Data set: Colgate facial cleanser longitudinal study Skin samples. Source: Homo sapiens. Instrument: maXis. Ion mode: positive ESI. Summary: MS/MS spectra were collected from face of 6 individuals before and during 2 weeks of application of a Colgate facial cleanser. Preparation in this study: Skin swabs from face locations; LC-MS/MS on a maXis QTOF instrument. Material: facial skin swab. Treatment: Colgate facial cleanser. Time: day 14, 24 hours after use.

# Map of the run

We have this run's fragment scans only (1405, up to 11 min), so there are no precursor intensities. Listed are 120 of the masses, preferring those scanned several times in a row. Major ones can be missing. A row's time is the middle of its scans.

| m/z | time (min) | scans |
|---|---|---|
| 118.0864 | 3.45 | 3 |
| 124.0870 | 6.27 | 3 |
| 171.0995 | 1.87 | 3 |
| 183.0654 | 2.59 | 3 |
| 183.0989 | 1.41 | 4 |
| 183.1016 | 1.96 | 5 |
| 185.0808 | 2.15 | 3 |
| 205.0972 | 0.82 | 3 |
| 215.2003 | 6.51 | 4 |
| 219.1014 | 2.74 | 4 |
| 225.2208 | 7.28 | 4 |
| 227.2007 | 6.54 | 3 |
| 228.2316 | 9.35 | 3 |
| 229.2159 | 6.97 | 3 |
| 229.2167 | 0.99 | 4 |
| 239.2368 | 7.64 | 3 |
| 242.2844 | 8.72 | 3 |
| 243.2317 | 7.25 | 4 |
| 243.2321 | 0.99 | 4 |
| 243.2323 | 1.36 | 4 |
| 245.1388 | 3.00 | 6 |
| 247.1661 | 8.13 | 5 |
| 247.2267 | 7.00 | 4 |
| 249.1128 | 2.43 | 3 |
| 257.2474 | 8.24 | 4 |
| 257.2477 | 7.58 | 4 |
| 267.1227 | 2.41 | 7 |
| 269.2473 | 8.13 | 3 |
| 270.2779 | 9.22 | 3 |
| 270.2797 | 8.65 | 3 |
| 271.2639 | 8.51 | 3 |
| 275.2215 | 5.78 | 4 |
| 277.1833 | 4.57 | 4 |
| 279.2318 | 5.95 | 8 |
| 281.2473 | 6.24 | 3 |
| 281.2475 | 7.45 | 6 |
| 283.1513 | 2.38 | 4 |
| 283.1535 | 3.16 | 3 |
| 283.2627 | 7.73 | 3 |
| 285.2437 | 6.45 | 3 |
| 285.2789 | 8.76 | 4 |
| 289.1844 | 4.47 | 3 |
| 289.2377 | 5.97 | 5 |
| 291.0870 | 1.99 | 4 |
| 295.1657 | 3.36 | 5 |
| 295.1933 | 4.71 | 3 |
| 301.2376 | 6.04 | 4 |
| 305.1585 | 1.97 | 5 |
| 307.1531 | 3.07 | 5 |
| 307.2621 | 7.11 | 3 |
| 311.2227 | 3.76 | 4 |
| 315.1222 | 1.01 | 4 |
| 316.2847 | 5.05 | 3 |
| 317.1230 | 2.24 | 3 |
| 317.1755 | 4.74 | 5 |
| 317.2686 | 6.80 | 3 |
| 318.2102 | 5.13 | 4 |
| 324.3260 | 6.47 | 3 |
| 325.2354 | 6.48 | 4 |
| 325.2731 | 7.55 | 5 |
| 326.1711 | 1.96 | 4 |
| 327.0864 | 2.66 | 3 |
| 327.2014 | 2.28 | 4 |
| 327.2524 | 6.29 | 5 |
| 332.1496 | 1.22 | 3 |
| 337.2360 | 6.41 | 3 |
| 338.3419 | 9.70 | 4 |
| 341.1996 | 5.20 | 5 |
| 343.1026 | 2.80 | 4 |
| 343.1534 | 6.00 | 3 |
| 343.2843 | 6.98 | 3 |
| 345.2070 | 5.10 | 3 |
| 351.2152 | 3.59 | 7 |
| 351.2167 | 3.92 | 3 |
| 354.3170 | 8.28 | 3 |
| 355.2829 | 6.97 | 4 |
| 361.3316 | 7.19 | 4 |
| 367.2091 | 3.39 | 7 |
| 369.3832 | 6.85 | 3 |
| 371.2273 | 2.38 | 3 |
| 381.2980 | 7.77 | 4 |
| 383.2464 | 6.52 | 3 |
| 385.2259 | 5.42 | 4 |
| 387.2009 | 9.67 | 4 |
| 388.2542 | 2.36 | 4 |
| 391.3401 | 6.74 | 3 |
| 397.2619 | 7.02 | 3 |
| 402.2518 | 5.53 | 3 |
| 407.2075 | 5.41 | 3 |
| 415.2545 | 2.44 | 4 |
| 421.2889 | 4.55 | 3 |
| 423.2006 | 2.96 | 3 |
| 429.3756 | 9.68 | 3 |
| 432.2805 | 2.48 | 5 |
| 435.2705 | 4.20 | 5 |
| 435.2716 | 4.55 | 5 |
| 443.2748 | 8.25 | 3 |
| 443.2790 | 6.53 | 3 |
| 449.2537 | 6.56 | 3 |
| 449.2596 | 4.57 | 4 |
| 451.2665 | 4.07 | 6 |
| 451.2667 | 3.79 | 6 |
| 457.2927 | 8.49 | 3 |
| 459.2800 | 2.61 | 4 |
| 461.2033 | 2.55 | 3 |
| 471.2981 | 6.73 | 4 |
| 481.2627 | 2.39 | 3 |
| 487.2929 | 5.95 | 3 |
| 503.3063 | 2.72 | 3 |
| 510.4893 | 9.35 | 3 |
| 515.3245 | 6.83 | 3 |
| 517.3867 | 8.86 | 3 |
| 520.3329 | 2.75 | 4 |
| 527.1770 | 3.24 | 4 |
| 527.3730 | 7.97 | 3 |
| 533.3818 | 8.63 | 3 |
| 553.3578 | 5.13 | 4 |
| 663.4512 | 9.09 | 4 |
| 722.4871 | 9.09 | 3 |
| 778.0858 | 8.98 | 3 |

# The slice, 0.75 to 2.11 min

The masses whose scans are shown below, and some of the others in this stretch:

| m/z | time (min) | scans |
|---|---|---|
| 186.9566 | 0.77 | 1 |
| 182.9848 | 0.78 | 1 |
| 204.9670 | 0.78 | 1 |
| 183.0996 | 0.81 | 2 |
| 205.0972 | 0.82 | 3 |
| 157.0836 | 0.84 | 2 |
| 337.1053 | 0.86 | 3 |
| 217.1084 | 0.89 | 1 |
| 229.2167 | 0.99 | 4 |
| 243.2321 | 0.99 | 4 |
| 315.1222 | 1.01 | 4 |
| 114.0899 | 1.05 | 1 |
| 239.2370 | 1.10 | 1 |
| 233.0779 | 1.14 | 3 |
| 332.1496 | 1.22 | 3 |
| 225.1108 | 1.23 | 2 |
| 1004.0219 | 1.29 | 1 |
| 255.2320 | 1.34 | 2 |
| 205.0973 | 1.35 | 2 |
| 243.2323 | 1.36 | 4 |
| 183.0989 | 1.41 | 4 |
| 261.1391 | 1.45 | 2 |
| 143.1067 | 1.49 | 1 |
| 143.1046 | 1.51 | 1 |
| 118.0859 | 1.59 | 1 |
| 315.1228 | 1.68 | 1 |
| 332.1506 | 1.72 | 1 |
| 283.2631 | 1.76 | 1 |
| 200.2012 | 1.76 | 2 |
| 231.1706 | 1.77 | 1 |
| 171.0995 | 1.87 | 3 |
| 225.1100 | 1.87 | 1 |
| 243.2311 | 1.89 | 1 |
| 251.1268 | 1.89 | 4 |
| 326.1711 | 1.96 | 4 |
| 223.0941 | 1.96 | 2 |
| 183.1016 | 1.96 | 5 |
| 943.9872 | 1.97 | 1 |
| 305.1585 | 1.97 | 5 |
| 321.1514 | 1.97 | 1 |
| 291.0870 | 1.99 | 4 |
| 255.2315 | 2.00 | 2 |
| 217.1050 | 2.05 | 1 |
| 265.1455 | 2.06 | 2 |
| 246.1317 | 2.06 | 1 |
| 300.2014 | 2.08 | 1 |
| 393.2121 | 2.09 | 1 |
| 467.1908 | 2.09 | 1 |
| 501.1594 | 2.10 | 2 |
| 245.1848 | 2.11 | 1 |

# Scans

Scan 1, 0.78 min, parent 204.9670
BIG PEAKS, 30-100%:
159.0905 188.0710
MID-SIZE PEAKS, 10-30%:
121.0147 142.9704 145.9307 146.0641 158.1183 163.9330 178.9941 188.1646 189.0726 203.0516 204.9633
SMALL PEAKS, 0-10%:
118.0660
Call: No formula scored well. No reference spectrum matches.

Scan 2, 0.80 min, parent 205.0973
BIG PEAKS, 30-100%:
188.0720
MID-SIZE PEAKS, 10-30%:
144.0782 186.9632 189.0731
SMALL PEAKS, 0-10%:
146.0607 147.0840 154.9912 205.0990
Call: The ion is C11H13N2O2+. A better scan would help confirm this.

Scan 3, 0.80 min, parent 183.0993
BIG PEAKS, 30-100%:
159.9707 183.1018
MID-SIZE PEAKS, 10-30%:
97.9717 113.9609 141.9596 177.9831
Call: Likely inorganic or metal-containing ion.

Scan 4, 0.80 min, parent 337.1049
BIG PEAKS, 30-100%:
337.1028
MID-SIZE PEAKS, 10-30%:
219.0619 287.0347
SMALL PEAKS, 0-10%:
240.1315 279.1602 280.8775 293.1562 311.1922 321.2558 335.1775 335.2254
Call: Ion formula probably C18H18NaO5+. Another ion of the same compound would help confirm this.

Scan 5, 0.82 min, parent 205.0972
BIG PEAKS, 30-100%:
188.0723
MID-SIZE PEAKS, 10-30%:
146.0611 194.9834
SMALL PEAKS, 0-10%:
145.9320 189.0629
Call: The ion is C11H13N2O2+. A better scan would help confirm this.

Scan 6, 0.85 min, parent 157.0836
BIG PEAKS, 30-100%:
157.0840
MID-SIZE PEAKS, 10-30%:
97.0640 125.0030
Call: Ion formula probably C6H14NaO3+. Another ion of the same compound would help confirm this.

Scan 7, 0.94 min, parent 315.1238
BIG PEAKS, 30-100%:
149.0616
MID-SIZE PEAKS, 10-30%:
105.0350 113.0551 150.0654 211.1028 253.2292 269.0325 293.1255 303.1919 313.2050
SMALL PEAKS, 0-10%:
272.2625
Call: The ion is C18H19O5+. A better scan would help confirm this. Much of the strong signal is not assigned to this ion.

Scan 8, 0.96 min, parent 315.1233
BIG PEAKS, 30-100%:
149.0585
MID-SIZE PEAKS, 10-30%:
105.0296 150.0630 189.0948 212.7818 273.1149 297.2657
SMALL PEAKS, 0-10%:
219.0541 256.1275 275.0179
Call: Tentatively Diethylene glycol dibenzoate, O=C(OCCOCCOC(=O)c1ccccc1)c1ccccc1 (C18H18O5, [M+H]+).
Peak assignments:
  m/z 149.0585 C9H9O2+
Structure candidates for C18H18O5 [M+H]+, most likely first:
  Diethylene glycol dibenzoate, O=C(OCCOCCOC(=O)c1ccccc1)c1ccccc1, p=57%
  other, p=43%

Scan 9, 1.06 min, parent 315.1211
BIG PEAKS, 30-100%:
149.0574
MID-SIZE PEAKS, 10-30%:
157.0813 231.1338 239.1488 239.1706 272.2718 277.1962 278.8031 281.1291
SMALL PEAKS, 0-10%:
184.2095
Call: Ion formula probably C18H19O5+. A better scan would help confirm this. Much of the strong signal is not assigned to this ion.

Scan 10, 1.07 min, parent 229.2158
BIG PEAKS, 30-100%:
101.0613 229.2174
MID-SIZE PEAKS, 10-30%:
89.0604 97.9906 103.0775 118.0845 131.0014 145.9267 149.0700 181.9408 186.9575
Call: Likely formula C14H28O2 ([M+H]+, ion C14H29O2+).

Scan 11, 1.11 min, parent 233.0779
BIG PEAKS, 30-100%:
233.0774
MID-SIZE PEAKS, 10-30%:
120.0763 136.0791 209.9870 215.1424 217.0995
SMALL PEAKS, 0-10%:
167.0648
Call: Ion formula probably C11H14NaO4+. A better scan would help confirm this.

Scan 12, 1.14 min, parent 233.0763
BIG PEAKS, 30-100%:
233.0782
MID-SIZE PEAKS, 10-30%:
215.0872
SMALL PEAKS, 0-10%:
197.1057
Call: Ion formula probably C11H14NaO4+. A better scan would help confirm this.

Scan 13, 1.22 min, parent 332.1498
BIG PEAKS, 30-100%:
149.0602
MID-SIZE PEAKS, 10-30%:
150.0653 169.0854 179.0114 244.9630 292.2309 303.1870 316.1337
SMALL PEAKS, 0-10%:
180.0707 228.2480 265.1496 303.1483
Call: Likely formula C18H18O5 ([M+NH4]+, ion C18H22NO5+). A better scan would help confirm this.
Peak assignments:
  m/z 149.0602 C9H9O2+
  m/z 169.0854 C9H13O3+
Structure candidates for C18H18O5 [M+NH4]+, most likely first:
  Diethylene glycol dibenzoate, O=C(OCCOCCOC(=O)c1ccccc1)c1ccccc1, p=32%
  other, p=68%

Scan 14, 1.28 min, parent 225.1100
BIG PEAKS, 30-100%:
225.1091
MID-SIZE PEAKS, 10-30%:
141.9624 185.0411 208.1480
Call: Ion formula probably C10H18NaO4+. A better scan would help confirm this.

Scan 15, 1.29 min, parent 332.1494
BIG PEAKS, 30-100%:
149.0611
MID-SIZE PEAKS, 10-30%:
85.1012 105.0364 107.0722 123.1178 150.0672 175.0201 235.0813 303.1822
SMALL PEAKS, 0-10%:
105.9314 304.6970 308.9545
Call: The ion is C18H22NO5+. A better scan would help confirm this.

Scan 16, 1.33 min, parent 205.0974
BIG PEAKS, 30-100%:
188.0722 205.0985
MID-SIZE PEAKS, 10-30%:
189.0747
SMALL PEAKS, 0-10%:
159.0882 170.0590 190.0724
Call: The ion is C11H13N2O2+. A better scan would help confirm this.

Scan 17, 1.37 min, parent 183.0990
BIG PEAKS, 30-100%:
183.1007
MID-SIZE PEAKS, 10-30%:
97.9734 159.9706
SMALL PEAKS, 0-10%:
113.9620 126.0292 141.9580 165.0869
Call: Likely inorganic or metal-containing ion. A better scan would help confirm this.

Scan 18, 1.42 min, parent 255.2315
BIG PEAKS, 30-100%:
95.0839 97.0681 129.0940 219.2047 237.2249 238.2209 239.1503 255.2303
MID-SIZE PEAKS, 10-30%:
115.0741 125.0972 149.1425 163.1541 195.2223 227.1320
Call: Likely formula C16H30O2 ([M+H]+, ion C16H31O2+). Much of the strong signal is not assigned to this ion.

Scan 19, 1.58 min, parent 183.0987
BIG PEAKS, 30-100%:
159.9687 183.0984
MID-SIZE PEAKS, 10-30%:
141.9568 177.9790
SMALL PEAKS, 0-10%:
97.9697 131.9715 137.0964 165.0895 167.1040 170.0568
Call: Likely inorganic or metal-containing ion. A better scan would help confirm this.

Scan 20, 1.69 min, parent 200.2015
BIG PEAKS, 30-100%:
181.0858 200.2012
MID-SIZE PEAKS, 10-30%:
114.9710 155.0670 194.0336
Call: Ion formula probably C12H26NO+.

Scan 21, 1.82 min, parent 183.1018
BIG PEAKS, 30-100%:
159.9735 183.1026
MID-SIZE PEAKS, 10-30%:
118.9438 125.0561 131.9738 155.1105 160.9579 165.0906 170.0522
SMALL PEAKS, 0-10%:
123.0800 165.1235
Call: Ion formula probably C10H15O3+.

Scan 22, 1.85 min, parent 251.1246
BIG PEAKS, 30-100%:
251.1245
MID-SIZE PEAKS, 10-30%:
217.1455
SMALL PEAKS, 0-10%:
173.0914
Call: Ion formula probably C12H20NaO4+. A better scan would help confirm this.

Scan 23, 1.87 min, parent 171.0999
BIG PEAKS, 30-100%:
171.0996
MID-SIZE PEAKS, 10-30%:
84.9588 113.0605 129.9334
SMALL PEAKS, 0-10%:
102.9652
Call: Ion formula probably C7H16NaO3+. A better scan would help confirm this.

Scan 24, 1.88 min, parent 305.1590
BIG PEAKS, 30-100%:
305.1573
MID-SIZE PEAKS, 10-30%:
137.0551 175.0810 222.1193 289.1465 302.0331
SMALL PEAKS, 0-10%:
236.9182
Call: Ion formula probably C12H26NaO7+. Another ion of the same compound would help confirm this.

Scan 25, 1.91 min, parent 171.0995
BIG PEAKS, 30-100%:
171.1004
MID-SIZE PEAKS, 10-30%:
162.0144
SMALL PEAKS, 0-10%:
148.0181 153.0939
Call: Ion formula probably C7H16NaO3+. A better scan would help confirm this.

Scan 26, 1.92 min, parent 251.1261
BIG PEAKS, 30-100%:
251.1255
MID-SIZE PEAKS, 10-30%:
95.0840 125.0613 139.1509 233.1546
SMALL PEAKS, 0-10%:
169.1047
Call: Ion formula probably C14H19O4+. A better scan would help confirm this.

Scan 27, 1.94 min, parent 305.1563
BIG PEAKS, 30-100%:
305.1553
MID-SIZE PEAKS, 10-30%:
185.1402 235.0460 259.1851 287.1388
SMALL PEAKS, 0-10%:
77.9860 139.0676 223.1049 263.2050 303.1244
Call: The ion is C12H26NaO7+. Another ion of the same compound would help confirm this.

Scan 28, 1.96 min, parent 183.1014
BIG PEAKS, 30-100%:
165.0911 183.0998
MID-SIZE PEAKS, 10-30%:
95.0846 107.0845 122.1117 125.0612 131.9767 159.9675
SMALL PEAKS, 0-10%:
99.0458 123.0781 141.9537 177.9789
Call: Likely formula C10H14O3 ([M+H]+, ion C10H15O3+).

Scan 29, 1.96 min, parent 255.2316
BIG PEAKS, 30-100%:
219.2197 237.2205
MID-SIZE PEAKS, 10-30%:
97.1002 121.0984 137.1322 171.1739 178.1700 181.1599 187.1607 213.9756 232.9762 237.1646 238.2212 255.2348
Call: Likely formula C16H30O2 ([M+H]+, ion C16H31O2+). Much of the strong signal is not assigned to this ion.

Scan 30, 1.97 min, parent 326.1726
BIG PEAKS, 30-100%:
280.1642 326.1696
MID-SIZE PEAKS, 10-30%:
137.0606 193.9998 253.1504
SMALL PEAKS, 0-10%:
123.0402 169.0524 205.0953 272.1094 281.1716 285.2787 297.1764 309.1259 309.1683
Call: Likely formula C15H23N3O5 ([M+H]+, ion C15H24N3O5+). Likely class: Carboxylic acids and derivatives. A better scan would help confirm this.
Peak assignments:
  m/z 123.0402 C2H7N2O4+
  m/z 137.0606 C8H9O2+
  m/z 205.0953 C11H13N2O2+
  m/z 280.1642 C14H22N3O3+
  m/z 326.1696 precursor
Structure candidates for C15H23N3O5 [M+H]+, most likely first:
  O=C(O)CCCCCCCC(=O)NC(Cc1cnc[nH]1)C(=O)O (in silico), p=13%
  other, p=87%

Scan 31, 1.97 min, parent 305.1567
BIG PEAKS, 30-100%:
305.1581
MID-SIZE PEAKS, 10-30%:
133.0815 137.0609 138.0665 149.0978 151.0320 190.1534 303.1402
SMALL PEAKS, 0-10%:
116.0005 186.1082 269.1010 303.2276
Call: The ion is C12H26NaO7+. Another ion of the same compound would help confirm this.

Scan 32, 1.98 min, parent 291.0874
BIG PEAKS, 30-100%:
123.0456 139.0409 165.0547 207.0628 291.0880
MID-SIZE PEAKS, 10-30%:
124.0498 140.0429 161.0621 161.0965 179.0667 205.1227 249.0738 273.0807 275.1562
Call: Likely formula C15H14O6 ([M+H]+, ion C15H15O6+).

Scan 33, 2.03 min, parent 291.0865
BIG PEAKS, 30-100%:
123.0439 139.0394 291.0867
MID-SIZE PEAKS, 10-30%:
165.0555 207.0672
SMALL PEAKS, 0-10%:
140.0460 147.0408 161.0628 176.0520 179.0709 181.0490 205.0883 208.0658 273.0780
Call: Likely epicatechin, Oc1cc(O)c2c(c1)OC(c1ccc(O)c(O)c1)C(O)C2 (C15H14O6, [M+H]+).
Peak assignments:
  m/z 123.0439 C7H7O2+
  m/z 139.0394 C7H7O3+
  m/z 165.0555 C9H9O3+
  m/z 179.0709 C10H11O3+
  m/z 181.0490 C9H9O4+ (*C1Oc2cc(O)cc(O)c2CC1O)
  m/z 291.0867 precursor
Structure candidates for C15H14O6 [M+H]+, most likely first:
  epicatechin, Oc1cc(O)c2c(c1)OC(c1ccc(O)c(O)c1)C(O)C2, p=81%
  other, p=19%

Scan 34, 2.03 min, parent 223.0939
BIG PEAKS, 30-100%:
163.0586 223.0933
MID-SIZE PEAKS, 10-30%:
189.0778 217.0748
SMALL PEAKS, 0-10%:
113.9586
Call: Ion formula probably C10H16NaO4+.

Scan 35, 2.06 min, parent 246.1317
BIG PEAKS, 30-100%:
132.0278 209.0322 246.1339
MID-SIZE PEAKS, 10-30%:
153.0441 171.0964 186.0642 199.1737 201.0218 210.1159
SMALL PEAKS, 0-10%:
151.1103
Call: Ion formula probably C11H20NO5+. A better scan would help confirm this.

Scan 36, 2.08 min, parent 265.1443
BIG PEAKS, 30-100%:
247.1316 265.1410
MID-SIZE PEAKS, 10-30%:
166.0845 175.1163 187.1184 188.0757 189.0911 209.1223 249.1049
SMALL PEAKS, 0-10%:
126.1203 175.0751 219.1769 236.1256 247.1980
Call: The ion is C15H21O4+. A better scan would help confirm this.

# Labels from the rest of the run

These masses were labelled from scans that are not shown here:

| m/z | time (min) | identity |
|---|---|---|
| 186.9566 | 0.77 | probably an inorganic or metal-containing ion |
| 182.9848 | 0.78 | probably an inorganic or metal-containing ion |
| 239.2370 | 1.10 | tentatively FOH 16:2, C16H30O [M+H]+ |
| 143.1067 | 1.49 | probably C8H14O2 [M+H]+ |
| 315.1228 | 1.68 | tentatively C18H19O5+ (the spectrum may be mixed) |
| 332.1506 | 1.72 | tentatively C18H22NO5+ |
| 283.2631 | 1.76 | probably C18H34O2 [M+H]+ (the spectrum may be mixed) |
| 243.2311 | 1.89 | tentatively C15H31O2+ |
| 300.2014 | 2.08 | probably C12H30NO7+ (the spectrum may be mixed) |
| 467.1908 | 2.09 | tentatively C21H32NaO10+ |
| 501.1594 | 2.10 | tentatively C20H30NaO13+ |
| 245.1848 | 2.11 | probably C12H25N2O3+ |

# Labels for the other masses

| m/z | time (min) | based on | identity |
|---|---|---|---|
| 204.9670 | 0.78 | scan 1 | unknown |
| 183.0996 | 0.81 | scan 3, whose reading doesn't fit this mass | unknown |
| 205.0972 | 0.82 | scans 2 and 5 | probably C11H13N2O2+ |
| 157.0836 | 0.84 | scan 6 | tentatively C6H14NaO3+ |
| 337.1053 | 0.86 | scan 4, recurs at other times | tentatively C18H18NaO5+ (perhaps background, or a peak's tail) |
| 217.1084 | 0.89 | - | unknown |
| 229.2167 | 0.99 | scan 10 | probably C14H28O2 [M+H]+ |
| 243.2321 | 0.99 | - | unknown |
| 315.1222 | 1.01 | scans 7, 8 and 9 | tentatively Diethylene glycol dibenzoate, C18H18O5 [M+H]+, usually a lab contaminant |
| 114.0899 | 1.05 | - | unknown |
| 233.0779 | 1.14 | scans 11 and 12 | tentatively C11H14NaO4+ |
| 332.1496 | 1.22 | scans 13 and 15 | probably C18H18O5 [M+NH4]+ |
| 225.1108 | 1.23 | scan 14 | tentatively C10H18NaO4+ |
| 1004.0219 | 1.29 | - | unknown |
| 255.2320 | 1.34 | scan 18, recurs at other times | probably C16H30O2 [M+H]+ (the spectrum may be mixed) (perhaps background, or a peak's tail) |
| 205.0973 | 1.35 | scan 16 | probably C11H13N2O2+ |
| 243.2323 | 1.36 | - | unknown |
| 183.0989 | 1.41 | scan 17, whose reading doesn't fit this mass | unknown |
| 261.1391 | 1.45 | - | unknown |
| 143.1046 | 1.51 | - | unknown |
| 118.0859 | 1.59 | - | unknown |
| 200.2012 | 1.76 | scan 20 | tentatively C12H26NO+ |
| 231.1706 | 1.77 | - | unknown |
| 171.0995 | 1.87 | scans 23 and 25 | tentatively C7H16NaO3+ |
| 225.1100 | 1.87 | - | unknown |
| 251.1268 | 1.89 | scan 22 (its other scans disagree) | tentatively C12H20NaO4+ |
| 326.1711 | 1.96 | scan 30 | probably C15H23N3O5 [M+H]+ |
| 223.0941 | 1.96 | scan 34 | tentatively C10H16NaO4+ |
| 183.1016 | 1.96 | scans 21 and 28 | probably C10H14O3 [M+H]+ |
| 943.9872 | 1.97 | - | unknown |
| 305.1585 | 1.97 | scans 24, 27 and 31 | tentatively C12H26NaO7+ |
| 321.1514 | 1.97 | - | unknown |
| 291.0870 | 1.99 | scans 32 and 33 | likely epicatechin, C15H14O6 [M+H]+ |
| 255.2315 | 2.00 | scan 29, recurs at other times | probably C16H30O2 [M+H]+ (the spectrum may be mixed) (perhaps background, or a peak's tail) |
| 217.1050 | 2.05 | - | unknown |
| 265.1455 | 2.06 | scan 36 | probably C15H21O4+ |
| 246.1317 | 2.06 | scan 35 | tentatively C11H20NO5+ |
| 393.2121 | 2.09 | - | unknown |